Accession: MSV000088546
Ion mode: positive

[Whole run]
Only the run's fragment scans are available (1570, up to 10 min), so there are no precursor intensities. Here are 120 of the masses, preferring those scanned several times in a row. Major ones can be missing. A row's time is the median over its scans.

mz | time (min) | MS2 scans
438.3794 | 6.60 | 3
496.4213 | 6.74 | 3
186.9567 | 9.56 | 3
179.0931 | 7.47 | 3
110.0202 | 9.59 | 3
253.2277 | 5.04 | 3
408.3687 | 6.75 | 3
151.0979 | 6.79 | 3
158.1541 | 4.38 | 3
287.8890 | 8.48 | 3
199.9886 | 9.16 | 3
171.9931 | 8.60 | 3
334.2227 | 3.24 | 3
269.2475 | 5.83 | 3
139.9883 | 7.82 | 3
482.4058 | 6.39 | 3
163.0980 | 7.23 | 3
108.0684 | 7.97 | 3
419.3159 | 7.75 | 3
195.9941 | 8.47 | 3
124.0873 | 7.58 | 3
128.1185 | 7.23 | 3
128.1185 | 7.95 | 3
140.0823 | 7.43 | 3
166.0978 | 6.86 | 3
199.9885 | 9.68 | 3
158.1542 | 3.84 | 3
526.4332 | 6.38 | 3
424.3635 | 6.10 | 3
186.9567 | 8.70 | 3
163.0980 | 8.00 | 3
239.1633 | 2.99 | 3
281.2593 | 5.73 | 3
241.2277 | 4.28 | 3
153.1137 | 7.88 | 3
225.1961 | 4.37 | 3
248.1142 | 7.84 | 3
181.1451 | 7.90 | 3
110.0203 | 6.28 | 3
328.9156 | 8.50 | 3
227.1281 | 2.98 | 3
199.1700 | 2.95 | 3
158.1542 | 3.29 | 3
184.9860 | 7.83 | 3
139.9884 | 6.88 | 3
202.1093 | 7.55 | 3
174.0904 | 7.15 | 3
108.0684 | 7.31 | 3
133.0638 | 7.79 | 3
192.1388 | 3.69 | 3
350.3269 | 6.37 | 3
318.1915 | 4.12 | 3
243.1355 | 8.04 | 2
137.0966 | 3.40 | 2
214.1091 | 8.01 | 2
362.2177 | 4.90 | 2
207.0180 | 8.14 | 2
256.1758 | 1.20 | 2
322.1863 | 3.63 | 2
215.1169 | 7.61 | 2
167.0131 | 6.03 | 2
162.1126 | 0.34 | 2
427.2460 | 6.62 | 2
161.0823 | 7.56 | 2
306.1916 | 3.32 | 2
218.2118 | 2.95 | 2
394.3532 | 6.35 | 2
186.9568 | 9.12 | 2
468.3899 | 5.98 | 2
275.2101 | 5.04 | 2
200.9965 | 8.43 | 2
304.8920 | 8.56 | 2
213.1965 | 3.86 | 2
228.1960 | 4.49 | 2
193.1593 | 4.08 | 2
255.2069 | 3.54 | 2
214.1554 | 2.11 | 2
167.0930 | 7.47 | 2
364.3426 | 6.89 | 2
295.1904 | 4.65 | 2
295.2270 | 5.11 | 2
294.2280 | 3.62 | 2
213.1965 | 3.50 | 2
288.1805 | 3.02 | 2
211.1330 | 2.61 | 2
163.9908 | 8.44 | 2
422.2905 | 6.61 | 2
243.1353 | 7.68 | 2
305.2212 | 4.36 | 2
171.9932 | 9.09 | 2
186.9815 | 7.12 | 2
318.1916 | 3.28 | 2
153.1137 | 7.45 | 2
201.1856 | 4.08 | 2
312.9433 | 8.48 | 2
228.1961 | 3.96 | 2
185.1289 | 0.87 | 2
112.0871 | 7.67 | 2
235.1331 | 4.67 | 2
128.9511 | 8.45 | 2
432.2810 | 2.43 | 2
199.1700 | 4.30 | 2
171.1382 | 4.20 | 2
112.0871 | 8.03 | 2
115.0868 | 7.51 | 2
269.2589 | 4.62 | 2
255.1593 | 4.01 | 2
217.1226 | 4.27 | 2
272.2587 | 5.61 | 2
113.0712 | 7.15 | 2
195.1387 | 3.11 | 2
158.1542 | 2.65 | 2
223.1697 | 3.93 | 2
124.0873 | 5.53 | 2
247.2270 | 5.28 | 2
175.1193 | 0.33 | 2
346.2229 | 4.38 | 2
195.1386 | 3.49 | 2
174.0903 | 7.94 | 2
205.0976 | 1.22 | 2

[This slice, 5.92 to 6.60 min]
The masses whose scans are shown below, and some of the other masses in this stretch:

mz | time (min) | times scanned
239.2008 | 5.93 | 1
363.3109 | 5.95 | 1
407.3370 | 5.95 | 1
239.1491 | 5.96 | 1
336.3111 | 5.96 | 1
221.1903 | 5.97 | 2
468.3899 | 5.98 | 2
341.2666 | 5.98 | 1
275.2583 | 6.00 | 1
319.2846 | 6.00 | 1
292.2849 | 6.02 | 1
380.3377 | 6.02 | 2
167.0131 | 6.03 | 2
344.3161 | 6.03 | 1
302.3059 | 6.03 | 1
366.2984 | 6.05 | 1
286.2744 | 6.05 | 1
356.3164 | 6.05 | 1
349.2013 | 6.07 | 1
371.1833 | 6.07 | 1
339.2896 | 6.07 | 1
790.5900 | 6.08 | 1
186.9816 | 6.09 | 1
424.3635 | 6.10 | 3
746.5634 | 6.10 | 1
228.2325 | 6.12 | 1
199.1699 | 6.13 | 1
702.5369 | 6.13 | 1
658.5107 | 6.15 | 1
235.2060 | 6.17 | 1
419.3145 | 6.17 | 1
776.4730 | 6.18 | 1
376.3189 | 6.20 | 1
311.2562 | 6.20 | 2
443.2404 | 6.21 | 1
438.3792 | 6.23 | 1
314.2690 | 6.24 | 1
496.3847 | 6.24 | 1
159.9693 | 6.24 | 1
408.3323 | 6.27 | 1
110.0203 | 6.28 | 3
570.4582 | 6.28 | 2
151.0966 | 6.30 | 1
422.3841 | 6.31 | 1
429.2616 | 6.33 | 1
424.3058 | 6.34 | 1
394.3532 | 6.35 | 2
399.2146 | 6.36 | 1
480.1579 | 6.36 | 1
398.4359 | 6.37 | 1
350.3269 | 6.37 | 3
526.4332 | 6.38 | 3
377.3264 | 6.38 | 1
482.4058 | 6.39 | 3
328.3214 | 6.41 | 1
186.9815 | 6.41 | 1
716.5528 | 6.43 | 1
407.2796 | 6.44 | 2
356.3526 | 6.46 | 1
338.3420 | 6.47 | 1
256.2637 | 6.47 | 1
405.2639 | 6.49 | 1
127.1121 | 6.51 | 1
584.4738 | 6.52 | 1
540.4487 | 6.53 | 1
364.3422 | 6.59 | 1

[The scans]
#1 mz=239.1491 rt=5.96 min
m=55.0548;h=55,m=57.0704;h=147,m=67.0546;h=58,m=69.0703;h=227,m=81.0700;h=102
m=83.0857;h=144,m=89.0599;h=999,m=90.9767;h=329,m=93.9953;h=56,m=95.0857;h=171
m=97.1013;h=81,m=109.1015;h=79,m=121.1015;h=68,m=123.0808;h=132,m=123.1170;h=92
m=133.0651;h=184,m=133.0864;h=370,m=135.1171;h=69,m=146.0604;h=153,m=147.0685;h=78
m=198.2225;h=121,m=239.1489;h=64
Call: Best ion formula, uncertain: C10H23O6+. May be an in-source fragment.
Peak formulas, by exact mass: 55.0548: C4H7+; 57.0704: C4H9+; 67.0546: C5H7+; 69.0703: C5H9+; 81.0700: C6H9+; 83.0857: C6H11+; 89.0599: C4H9O2+; 95.0857: C7H11+; 97.1013: C7H13+; 109.1015: C8H13+; 121.1015: C9H13+; 123.0808: C8H11O+; 123.1170: C9H15+; 133.0864: C6H13O3+; 239.1489: C10H23O6+ (precursor)

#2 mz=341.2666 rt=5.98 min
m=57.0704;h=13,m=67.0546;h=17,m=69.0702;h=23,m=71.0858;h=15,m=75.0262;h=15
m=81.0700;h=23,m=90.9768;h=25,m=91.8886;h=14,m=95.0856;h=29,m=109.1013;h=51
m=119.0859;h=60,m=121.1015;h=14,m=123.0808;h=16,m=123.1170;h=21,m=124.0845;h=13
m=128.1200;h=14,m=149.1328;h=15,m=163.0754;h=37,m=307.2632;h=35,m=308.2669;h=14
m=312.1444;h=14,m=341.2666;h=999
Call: [M+Na]+ of C18H38O4; a weak lead is Triethylene Glycol Monododecyl Ether, CCCCCCCCCCCCOCCOCCOCCO or something close to it. Likely class: Organooxygen compounds. This ion alone may not settle the call.
Peak formulas, by exact mass: 57.0704: C4H9+; 67.0546: C5H7+; 69.0702: C5H9+; 71.0858: C5H11+; 81.0700: C6H9+; 95.0856: C7H11+; 109.1013: C8H13+; 119.0859: C9H11+; 121.1015: C9H13+; 123.0808: C8H11O+; 123.1170: C9H15+; 149.1328: C11H17+; 341.2666: C18H38NaO4+ (precursor)

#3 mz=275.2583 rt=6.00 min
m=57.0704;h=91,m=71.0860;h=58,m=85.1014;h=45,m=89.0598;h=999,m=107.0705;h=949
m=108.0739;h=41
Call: [M+H]+ of C16H34O3; a weak lead is 2-(2-dodecoxyethoxy)ethanol, CCCCCCCCCCCCOCCOCCO or something close to it. Likely class: Organooxygen compounds.
Peak formulas, by exact mass: 57.0704: C4H9+; 71.0860: C5H11+; 85.1014: C6H13+; 107.0705: C4H11O3+

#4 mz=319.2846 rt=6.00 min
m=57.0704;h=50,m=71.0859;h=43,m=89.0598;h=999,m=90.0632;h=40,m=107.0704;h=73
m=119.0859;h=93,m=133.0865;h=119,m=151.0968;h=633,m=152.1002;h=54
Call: Appears at about the same time as scan 2, and together they fit one molecule, C18H38O4, as [M+Na]+ there and [M+H]+ here. Putatively Triethylene Glycol Monododecyl Ether (C18H38O4, [M+H]+): CCCCCCCCCCCCOCCOCCOCCO Branching and double-bond position are not determined by this spectrum.
Peak formulas, by exact mass: 57.0704: C4H9+; 71.0859: C5H11+; 107.0704: C4H11O3+; 151.0968: C6H15O4+

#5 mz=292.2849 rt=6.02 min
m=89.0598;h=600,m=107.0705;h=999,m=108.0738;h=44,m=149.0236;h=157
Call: Comes out with scan 3, and the two masses fit one molecule, C16H34O3, as [M+H]+ there and [M+NH4]+ here. [M+NH4]+ of C16H34O3; a weak lead is 2-(2-dodecoxyethoxy)ethanol, CCCCCCCCCCCCOCCOCCO or something close to it.
Peak formulas, by exact mass: 107.0705: C4H11O3+

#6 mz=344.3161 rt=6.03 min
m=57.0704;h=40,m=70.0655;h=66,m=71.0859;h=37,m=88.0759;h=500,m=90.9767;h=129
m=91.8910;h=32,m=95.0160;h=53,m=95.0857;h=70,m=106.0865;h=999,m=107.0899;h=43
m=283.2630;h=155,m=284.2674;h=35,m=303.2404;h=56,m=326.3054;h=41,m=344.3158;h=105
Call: [M+H]+ of C20H41NO3; probably N,N-bis(2-hydroxyethyl)hexadecanamide, CCCCCCCCCCCCCCCC(=O)N(CCO)CCO or a near isomer. Likely class: Fatty Acyls.
Peak formulas, by exact mass: 70.0655: C4H8N+; 88.0759: C4H10NO+; 95.0857: C7H11+; 106.0865: C4H12NO2+; 283.2630: C18H35O2+ loss of C2H7NO; 326.3054: C20H40NO2+ loss of H2O; 344.3158: C20H42NO3+ (precursor)

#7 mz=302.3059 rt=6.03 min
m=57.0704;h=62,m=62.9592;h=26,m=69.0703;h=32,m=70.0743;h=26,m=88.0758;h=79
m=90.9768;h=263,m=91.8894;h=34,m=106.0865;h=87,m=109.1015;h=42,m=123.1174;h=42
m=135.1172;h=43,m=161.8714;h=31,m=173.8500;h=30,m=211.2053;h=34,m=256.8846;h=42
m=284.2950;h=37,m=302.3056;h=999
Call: Best ion formula, uncertain: C18H40NO2+.

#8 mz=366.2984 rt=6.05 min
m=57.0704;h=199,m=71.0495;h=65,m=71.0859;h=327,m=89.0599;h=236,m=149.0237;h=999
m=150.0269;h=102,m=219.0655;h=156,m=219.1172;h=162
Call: Comes out with scan 6, and together they fit one molecule, C20H41NO3, as [M+H]+ there and [M+Na]+ here. The ion is then C20H41NNaO3+.

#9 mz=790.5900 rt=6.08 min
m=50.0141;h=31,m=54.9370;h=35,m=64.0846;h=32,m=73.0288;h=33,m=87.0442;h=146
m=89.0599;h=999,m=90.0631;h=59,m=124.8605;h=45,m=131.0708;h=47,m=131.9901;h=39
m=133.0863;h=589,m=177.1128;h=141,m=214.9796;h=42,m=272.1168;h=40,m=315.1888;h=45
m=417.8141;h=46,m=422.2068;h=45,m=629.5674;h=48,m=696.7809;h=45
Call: Best ion formula, uncertain: C39H84NO14+.
Candidates for C39H80O14 [M+NH4]+, with the chance of each: CCCCCCCCCCCCCOCCOCCOCCOCCOCCOCCOCCOCCOCCOCCOCCOCCOCCO, p=0.47; not listed, p=0.53
Peak formulas, by exact mass: 87.0442: C4H7O2+; 89.0599: C4H9O2+; 131.0708: C6H11O3+; 133.0863: C6H13O3+; 177.1128: C8H17O4+

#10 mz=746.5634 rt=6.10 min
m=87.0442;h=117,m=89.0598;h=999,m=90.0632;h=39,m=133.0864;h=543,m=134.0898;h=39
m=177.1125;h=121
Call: C37H80NO13+; most likely C37H76O13 as [M+NH4]+. No structure assigned. Likely class: Organooxygen compounds.
Candidates for C37H76O13 [M+NH4]+, with the chance of each: CCCCCCCCCCCCCOCCOCCOCCOCCOCCOCCOCCOCCOCCOCCOCCOCCO, p=0.46; CC(C)CCCCCCCCCCOCCOCCOCCOCCOCCOCCOCCOCCOCCOCCOCCOCCO, p=0.04; not listed, p=0.50
Peak formulas, by exact mass: 87.0442: C4H7O2+; 89.0598: C4H9O2+; 133.0864: C6H13O3+; 177.1125: C8H17O4+

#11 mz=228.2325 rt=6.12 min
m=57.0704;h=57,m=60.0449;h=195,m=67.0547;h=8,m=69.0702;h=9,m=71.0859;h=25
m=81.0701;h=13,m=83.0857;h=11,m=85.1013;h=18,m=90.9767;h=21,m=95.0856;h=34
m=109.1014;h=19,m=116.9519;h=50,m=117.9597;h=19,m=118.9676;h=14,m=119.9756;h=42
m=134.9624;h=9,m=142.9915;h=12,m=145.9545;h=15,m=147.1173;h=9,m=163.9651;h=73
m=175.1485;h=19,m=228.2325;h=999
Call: Best ion formula, uncertain: C14H30NO+. The call may need more than this one scan.
Candidates for C14H29NO [M+H]+, with the chance of each: Tetradecanamide, CCCCCCCCCCCCCC(N)=O, p=0.09; 2-aminotetradec-3-en-1-ol, CCCCCCCCCCC=CC(N)CO, p=0.05; not listed, p=0.86
Peak formulas, by exact mass: 57.0704: C4H9+; 60.0449: C2H6NO+; 67.0547: C5H7+; 69.0702: C5H9+; 71.0859: C5H11+; 81.0701: C6H9+; 83.0857: C6H11+; 85.1013: C6H13+; 95.0856: C7H11+; 109.1014: C8H13+; 228.2325: C14H30NO+ (precursor)

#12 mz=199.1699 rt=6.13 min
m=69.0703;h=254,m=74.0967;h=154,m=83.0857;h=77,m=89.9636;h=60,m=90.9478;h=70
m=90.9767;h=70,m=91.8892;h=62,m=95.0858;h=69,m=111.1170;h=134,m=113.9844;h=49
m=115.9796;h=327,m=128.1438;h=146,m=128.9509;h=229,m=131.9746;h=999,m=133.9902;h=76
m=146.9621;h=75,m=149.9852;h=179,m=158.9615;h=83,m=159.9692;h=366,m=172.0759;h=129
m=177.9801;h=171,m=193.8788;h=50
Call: C12H23O2+; most likely C12H22O2 as [M+H]+. No structure assigned. Some main peaks are unassigned, so the spectrum may be mixed.

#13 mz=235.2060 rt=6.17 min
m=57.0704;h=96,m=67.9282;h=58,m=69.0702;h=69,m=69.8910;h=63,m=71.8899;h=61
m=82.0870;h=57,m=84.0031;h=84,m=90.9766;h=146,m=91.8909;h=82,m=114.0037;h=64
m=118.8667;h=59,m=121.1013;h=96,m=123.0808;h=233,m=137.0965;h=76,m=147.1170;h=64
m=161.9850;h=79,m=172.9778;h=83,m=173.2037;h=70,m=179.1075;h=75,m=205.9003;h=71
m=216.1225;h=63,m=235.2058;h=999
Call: Ion formula C16H27O+; adduct and structure open. This scan alone may not settle the call.

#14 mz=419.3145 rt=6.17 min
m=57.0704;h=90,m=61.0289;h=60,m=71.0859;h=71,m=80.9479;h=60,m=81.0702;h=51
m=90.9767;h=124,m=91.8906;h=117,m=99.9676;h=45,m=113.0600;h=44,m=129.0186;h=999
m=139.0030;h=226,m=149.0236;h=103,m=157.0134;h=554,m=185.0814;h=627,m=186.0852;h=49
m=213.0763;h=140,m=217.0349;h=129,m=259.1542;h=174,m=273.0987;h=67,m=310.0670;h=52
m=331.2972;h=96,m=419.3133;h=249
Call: Small ions: 157.0134 C6H5O5+, 129.0186 C5H5O4+, 81.0702 C6H9+, 71.0859 C5H11+, 61.0289 C2H5O2+, 57.0704 C4H9+.

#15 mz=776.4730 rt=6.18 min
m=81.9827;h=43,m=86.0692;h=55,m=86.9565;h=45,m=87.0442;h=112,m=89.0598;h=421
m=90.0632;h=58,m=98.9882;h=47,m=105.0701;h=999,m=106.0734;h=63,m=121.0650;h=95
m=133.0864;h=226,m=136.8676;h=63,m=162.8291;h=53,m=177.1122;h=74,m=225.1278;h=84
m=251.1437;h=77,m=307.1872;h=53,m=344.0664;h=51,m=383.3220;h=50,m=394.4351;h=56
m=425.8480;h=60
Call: Small ions: 133.0864 C6H13O3+, 121.0650 C8H9O+, 105.0701 C8H9+, 89.0598 C4H9O2+, 87.0442 C4H7O2+.

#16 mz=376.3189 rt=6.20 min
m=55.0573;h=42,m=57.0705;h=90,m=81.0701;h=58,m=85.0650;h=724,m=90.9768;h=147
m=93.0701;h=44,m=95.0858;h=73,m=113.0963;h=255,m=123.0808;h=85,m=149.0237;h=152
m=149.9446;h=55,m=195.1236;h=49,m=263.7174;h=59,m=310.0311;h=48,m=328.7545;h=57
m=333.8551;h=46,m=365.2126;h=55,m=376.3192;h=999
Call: Small ions: 123.0808 C8H11O+, 113.0963 C7H13O+, 95.0858 C7H11+, 93.0701 C7H9+, 85.0650 C5H9O+, 81.0701 C6H9+, 57.0705 C4H9+.

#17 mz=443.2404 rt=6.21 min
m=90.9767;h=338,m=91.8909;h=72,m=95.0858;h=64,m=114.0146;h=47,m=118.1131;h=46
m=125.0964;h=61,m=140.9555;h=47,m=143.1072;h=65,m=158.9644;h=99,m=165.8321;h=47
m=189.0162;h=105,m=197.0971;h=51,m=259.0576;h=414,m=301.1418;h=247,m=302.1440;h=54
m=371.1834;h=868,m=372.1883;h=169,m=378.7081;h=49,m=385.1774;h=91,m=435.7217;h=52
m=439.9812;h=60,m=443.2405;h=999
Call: Small ions: 143.1072 C8H15O2+, 125.0964 C8H13O+, 95.0858 C7H11+.

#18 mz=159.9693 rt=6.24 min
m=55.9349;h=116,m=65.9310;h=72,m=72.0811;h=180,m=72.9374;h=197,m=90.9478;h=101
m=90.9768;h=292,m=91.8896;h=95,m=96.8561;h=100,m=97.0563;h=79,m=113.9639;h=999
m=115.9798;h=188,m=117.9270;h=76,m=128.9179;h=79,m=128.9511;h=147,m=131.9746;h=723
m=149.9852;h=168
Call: Likely inorganic or metal-containing ion.

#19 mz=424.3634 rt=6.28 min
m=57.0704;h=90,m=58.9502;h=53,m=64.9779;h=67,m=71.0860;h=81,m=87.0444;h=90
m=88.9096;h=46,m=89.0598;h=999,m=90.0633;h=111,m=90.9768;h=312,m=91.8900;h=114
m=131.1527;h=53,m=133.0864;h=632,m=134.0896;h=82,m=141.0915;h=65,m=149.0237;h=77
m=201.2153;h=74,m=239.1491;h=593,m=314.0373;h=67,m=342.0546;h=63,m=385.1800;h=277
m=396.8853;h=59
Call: [M+NH4]+ of C22H46O6; probably Laureth-5, CCCCCCCCCCCCOCCOCCOCCOCCOCCO or a near isomer. Likely class: Organooxygen compounds.
Candidates for C22H46O6 [M+NH4]+, with the chance of each: Laureth-5, CCCCCCCCCCCCOCCOCCOCCOCCOCCO, p=0.47; CCCCCCCCCCC(C)OCCOCCOCCOCCOCCO, p=0.17; CCCCCCCCCC(CC)OCCOCCOCCOCCOCCO, p=0.09; CCCCCCCC(CCCC)OCCOCCOCCOCCOCCO, p=0.04; not listed, p=0.23
Peak formulas, by exact mass: 57.0704: C4H9+; 71.0860: C5H11+; 87.0444: C4H7O2+; 141.0915: C8H13O2+; 239.1491: C10H23O6+

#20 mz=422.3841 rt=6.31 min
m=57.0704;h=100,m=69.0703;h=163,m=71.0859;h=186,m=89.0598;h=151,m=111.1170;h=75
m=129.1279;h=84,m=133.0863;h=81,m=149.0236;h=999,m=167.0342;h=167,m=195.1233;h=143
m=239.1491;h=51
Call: Best ion formula, uncertain: C23H52NO5+.

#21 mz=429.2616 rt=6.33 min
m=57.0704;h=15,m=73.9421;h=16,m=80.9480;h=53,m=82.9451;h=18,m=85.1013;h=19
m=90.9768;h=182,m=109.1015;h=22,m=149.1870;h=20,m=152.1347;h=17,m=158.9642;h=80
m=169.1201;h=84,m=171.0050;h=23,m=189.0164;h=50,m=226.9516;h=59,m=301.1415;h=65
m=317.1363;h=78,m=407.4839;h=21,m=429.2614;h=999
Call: Ion formula C21H42KO6+; adduct and structure open. This ion alone may not settle the call.

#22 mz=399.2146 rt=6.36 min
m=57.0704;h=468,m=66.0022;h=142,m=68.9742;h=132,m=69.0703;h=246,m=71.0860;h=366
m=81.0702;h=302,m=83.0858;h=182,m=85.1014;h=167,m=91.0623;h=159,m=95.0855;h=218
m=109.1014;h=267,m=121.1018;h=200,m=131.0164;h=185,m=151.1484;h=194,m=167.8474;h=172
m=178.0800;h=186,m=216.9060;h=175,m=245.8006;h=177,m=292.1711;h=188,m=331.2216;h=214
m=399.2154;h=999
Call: Best ion formula, uncertain: C22H32NaO5+. This scan alone may not settle the call.
Peak formulas, by exact mass: 57.0704: C4H9+; 69.0703: C5H9+; 71.0860: C5H11+; 81.0702: C6H9+; 83.0858: C6H11+; 85.1014: C6H13+; 95.0855: C7H11+; 109.1014: C8H13+; 121.1018: C9H13+; 151.1484: C11H19+; 399.2154: C22H32NaO5+ (precursor)

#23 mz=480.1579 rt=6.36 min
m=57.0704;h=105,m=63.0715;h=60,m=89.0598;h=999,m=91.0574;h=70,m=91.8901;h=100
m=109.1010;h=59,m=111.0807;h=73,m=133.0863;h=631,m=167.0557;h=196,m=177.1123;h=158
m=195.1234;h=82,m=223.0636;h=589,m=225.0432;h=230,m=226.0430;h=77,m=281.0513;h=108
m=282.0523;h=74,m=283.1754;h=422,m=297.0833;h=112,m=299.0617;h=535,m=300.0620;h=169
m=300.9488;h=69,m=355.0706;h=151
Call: Small ions: 133.0863 C6H13O3+, 111.0807 C7H11O+, 109.1010 C8H13+, 89.0598 C4H9O2+, 57.0704 C4H9+.

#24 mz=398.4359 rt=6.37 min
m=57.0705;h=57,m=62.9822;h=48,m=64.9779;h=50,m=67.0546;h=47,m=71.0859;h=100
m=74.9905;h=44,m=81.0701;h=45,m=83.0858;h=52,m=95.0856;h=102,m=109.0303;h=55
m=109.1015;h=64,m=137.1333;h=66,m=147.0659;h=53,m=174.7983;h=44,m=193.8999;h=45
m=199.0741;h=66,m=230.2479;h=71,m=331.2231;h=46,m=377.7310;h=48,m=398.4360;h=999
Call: Best ion formula, uncertain: C26H56NO+.
Candidates for C26H55NO [M+H]+, with the chance of each: CCCCCCCCCCCCC(CCCCCCCCCCCC)CNO, p=0.08; (pentacosan-13-ylamino)methanol, CCCCCCCCCCCCC(CCCCCCCCCCCC)NCO, p=0.04; not listed, p=0.88
Peak formulas, by exact mass: 57.0705: C4H9+; 67.0546: C5H7+; 71.0859: C5H11+; 81.0701: C6H9+; 83.0858: C6H11+; 95.0856: C7H11+; 109.1015: C8H13+; 137.1333: C10H17+; 230.2479: C14H32NO+; 398.4360: C26H56NO+ (precursor)

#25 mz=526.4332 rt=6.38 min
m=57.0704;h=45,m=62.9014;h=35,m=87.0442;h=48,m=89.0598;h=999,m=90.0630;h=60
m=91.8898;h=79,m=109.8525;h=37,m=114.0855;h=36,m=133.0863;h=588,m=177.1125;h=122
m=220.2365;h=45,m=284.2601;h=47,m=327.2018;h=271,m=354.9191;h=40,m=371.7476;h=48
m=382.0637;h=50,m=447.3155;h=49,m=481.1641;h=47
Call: C27H60NO8+; most likely C27H56O8 as [M+NH4]+. No structure assigned. Likely class: Organooxygen compounds.
Candidates for C27H56O8 [M+NH4]+, with the chance of each: CCCCCCCCCCCCCOCCOCCOCCOCCOCCOCCOCCO, p=0.19; CCCCCCCCCCCC(C)OCCOCCOCCOCCOCCOCCOCCO (in silico), p=0.10; not listed, p=0.71
Peak formulas, by exact mass: 57.0704: C4H9+; 87.0442: C4H7O2+; 327.2018: C14H31O8+

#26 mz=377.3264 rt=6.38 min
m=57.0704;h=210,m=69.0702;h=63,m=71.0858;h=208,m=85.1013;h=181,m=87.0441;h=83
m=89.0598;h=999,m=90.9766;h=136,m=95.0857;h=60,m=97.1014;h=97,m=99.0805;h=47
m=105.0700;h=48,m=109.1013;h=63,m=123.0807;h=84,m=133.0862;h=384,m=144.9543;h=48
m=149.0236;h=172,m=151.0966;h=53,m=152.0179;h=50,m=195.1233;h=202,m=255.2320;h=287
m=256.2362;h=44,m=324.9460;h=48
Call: C21H45O5+; most likely C21H44O5 as [M+H]+. No structure assigned. Likely class: Organooxygen compounds.
Candidates for C21H44O5 [M+H]+, with the chance of each: 2-[2-[2-(2-tridecoxyethoxy)ethoxy]ethoxy]ethanol, CCCCCCCCCCCCCOCCOCCOCCOCCO, p=0.32; not listed, p=0.68
Peak formulas, by exact mass: 57.0704: C4H9+; 69.0702: C5H9+; 71.0858: C5H11+; 85.1013: C6H13+; 87.0441: C4H7O2+; 95.0857: C7H11+; 97.1014: C7H13+; 99.0805: C6H11O+; 105.0700: C8H9+; 109.1013: C8H13+; 123.0807: C8H11O+; 151.0966: C6H15O4+; 195.1233: C8H19O5+

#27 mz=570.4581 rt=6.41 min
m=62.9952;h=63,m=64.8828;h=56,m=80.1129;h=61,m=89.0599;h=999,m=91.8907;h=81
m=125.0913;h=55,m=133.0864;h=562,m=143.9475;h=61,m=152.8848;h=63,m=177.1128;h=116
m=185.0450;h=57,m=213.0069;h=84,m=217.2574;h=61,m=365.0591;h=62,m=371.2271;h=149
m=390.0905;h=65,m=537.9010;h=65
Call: C29H64NO9+; most likely C29H60O9 as [M+NH4]+. No structure assigned. Likely class: Organooxygen compounds.
Candidates for C29H60O9 [M+NH4]+, with the chance of each: CCCCCCCCCCCC(C)OCCOCCOCCOCCOCCOCCOCCOCCO, p=0.26; CCCCCCCCCCCCCOCCOCCOCCOCCOCCOCCOCCOCCO, p=0.14; CCCCCCCCCCC(CC)OCCOCCOCCOCCOCCOCCOCCOCCO (in silico), p=0.04; CCCCCCC(CCCCCC)OCCOCCOCCOCCOCCOCCOCCOCCO (in silico), p=0.03; not listed, p=0.53
Peak formulas, by exact mass: 89.0599: C4H9O2+; 133.0864: C6H13O3+; 177.1128: C8H17O4+; 185.0450: C8H9O5+

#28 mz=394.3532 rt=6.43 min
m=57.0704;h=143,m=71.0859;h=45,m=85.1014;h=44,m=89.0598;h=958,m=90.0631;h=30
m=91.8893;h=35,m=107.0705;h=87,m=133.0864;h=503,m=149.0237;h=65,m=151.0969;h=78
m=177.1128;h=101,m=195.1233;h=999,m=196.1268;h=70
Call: Elutes with scan 26, and the two masses fit one molecule, C21H44O5, as [M+H]+ there and [M+NH4]+ here. That would make the ion C21H48NO5+.
Peak formulas, by exact mass: 57.0704: C4H9+; 71.0859: C5H11+; 85.1014: C6H13+; 107.0705: C4H11O3+; 151.0969: C6H15O4+; 195.1233: C8H19O5+

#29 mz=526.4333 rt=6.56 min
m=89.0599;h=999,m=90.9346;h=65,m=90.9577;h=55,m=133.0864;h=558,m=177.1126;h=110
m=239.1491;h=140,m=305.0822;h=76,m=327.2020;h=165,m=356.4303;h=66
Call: C27H60NO8+; most likely C27H56O8 as [M+NH4]+. No structure assigned. Likely class: Organooxygen compounds.
Candidates for C27H56O8 [M+NH4]+, with the chance of each: CCCCCCCCCCCCCOCCOCCOCCOCCOCCOCCOCCO, p=0.19; CCCCCCCCCCCC(C)OCCOCCOCCOCCOCCOCCOCCO (in silico), p=0.10; not listed, p=0.71
Peak formulas, by exact mass: 239.1491: C10H23O6+; 327.2020: C14H31O8+

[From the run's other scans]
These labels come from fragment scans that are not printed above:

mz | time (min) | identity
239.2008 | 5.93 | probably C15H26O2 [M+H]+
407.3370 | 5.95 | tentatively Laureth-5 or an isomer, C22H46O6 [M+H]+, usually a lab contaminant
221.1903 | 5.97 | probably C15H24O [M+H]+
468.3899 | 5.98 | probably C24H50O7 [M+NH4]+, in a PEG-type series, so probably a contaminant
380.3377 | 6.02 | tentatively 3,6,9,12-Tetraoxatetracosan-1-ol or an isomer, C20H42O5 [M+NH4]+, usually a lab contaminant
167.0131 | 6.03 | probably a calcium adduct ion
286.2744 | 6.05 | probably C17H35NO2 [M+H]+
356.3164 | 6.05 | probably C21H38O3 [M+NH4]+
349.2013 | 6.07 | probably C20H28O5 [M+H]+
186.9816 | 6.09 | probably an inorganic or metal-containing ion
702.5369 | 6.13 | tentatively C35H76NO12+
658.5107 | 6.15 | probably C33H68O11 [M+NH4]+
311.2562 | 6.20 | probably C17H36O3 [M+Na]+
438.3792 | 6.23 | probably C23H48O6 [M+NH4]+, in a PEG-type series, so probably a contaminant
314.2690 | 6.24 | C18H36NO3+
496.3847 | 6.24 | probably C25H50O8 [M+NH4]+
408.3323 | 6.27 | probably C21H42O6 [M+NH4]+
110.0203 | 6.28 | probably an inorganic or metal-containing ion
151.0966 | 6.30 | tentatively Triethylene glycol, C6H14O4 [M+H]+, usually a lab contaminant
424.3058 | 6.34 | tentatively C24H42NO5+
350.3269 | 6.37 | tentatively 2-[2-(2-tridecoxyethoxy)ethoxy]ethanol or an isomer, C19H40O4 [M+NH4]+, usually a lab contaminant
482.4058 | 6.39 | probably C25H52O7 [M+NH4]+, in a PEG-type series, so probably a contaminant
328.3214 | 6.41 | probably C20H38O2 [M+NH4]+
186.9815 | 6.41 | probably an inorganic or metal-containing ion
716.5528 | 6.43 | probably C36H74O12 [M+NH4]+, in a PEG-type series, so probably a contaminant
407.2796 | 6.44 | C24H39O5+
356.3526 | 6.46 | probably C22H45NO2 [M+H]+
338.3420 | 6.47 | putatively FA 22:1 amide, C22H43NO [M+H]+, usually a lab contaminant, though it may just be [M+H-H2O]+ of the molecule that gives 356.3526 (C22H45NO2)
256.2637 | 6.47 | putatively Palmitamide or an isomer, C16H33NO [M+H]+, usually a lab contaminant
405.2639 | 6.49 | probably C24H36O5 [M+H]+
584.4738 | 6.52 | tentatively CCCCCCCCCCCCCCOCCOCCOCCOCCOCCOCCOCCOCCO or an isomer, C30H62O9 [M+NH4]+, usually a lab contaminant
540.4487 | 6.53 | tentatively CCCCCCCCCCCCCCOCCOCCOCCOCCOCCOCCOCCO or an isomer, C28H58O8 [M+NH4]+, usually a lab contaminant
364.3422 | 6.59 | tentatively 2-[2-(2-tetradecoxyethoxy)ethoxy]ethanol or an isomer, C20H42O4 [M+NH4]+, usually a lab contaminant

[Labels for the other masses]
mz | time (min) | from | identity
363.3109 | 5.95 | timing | probably [M+H]+ of the molecule that gives 380.3377 (tentatively 3,6,9,12-Tetraoxatetracosan-1-ol or an isomer), usually a lab contaminant
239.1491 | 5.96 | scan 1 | tentatively C10H23O6+
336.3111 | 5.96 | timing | probably [M+NH4]+ of the molecule that gives 319.2846 (putatively Triethylene Glycol Monododecyl Ether or an isomer), usually a lab contaminant
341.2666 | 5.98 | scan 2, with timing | probably [M+Na]+ of the molecule that gives 319.2846 (putatively Triethylene Glycol Monododecyl Ether or an isomer), usually a lab contaminant
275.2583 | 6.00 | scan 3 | tentatively 2-(2-dodecoxyethoxy)ethanol or an isomer, C16H34O3 [M+H]+, usually a lab contaminant
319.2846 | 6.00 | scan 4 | putatively Triethylene Glycol Monododecyl Ether or an isomer, C18H38O4 [M+H]+, usually a lab contaminant
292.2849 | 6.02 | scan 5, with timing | probably [M+NH4]+ of the molecule that gives 275.2583 (tentatively 2-(2-dodecoxyethoxy)ethanol or an isomer), usually a lab contaminant
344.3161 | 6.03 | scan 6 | likely N,N-bis(2-hydroxyethyl)hexadecanamide or an isomer, C20H41NO3 [M+H]+, usually a lab contaminant
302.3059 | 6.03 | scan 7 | tentatively C18H40NO2+
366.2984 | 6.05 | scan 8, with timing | probably [M+Na]+ of the molecule that gives 344.3161 (likely N,N-bis(2-hydroxyethyl)hexadecanamide or an isomer), usually a lab contaminant
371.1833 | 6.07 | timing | probably [M+Na]+ of the molecule that gives 349.2013 (C20H28O5)
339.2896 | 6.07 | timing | probably [M+H]+ of the molecule that gives 356.3164 (C21H38O3)
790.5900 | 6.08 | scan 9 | tentatively C39H84NO14+
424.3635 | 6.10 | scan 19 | likely Laureth-5 or an isomer, C22H46O6 [M+NH4]+, usually a lab contaminant
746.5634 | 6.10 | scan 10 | probably C37H76O13 [M+NH4]+
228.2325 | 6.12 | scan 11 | tentatively C14H30NO+
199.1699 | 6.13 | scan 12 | probably C12H22O2 [M+H]+ (the spectrum may be mixed)
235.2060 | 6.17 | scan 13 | probably C16H27O+
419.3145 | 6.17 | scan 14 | no label
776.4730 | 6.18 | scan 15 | no label
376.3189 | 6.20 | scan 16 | no label
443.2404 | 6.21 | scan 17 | no label
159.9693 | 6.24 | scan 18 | probably an inorganic or metal-containing ion
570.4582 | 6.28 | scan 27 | probably C29H60O9 [M+NH4]+, in a PEG-type series, so probably a contaminant
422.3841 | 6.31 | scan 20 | tentatively C23H52NO5+
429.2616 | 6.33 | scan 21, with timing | probably [M+K]+ of the molecule that gives 408.3323 (C21H42O6)
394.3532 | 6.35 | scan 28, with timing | probably [M+NH4]+ of the molecule that gives 377.3264 (C21H44O5)
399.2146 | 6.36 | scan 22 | tentatively C22H32NaO5+
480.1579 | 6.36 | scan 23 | no label
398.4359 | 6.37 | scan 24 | tentatively C26H56NO+
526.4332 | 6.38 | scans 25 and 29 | probably C27H56O8 [M+NH4]+, in a PEG-type series, so probably a contaminant
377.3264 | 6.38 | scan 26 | probably C21H44O5 [M+H]+
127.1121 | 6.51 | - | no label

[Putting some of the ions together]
- At 6.00 min, 2 masses probably come from one molecule, tentatively 2-(2-dodecoxyethoxy)ethanol or an isomer (C16H34O3), usually a lab contaminant: 275.2583 [M+H]+ and 292.2849 [M+NH4]+.
- At 6.00 min, 3 masses probably come from one molecule, putatively Triethylene Glycol Monododecyl Ether or an isomer (C18H38O4), usually a lab contaminant: 319.2846 [M+H]+, 341.2666 [M+Na]+ and 336.3111 [M+NH4]+.
- At 6.02 min, 2 masses probably come from one molecule, tentatively 3,6,9,12-Tetraoxatetracosan-1-ol or an isomer (C20H42O5), usually a lab contaminant: 380.3377 [M+NH4]+ and 363.3109 [M+H]+.
- At 6.03 min, 2 masses probably come from one molecule, likely N,N-bis(2-hydroxyethyl)hexadecanamide or an isomer (C20H41NO3), usually a lab contaminant: 344.3161 [M+H]+ and 366.2984 [M+Na]+.
- At 6.05 min, 2 masses probably come from one molecule, C21H38O3: 356.3164 [M+NH4]+ and 339.2896 [M+H]+.
- At 6.07 min, 2 masses probably come from one molecule, C20H28O5: 349.2013 [M+H]+ and 371.1833 [M+Na]+.
- At 6.27 min, 2 masses probably come from one molecule, C21H42O6: 408.3323 [M+NH4]+ and 429.2616 [M+K]+.
- At 6.38 min, 2 masses probably come from one molecule, C21H44O5: 377.3264 [M+H]+ and 394.3532 [M+NH4]+.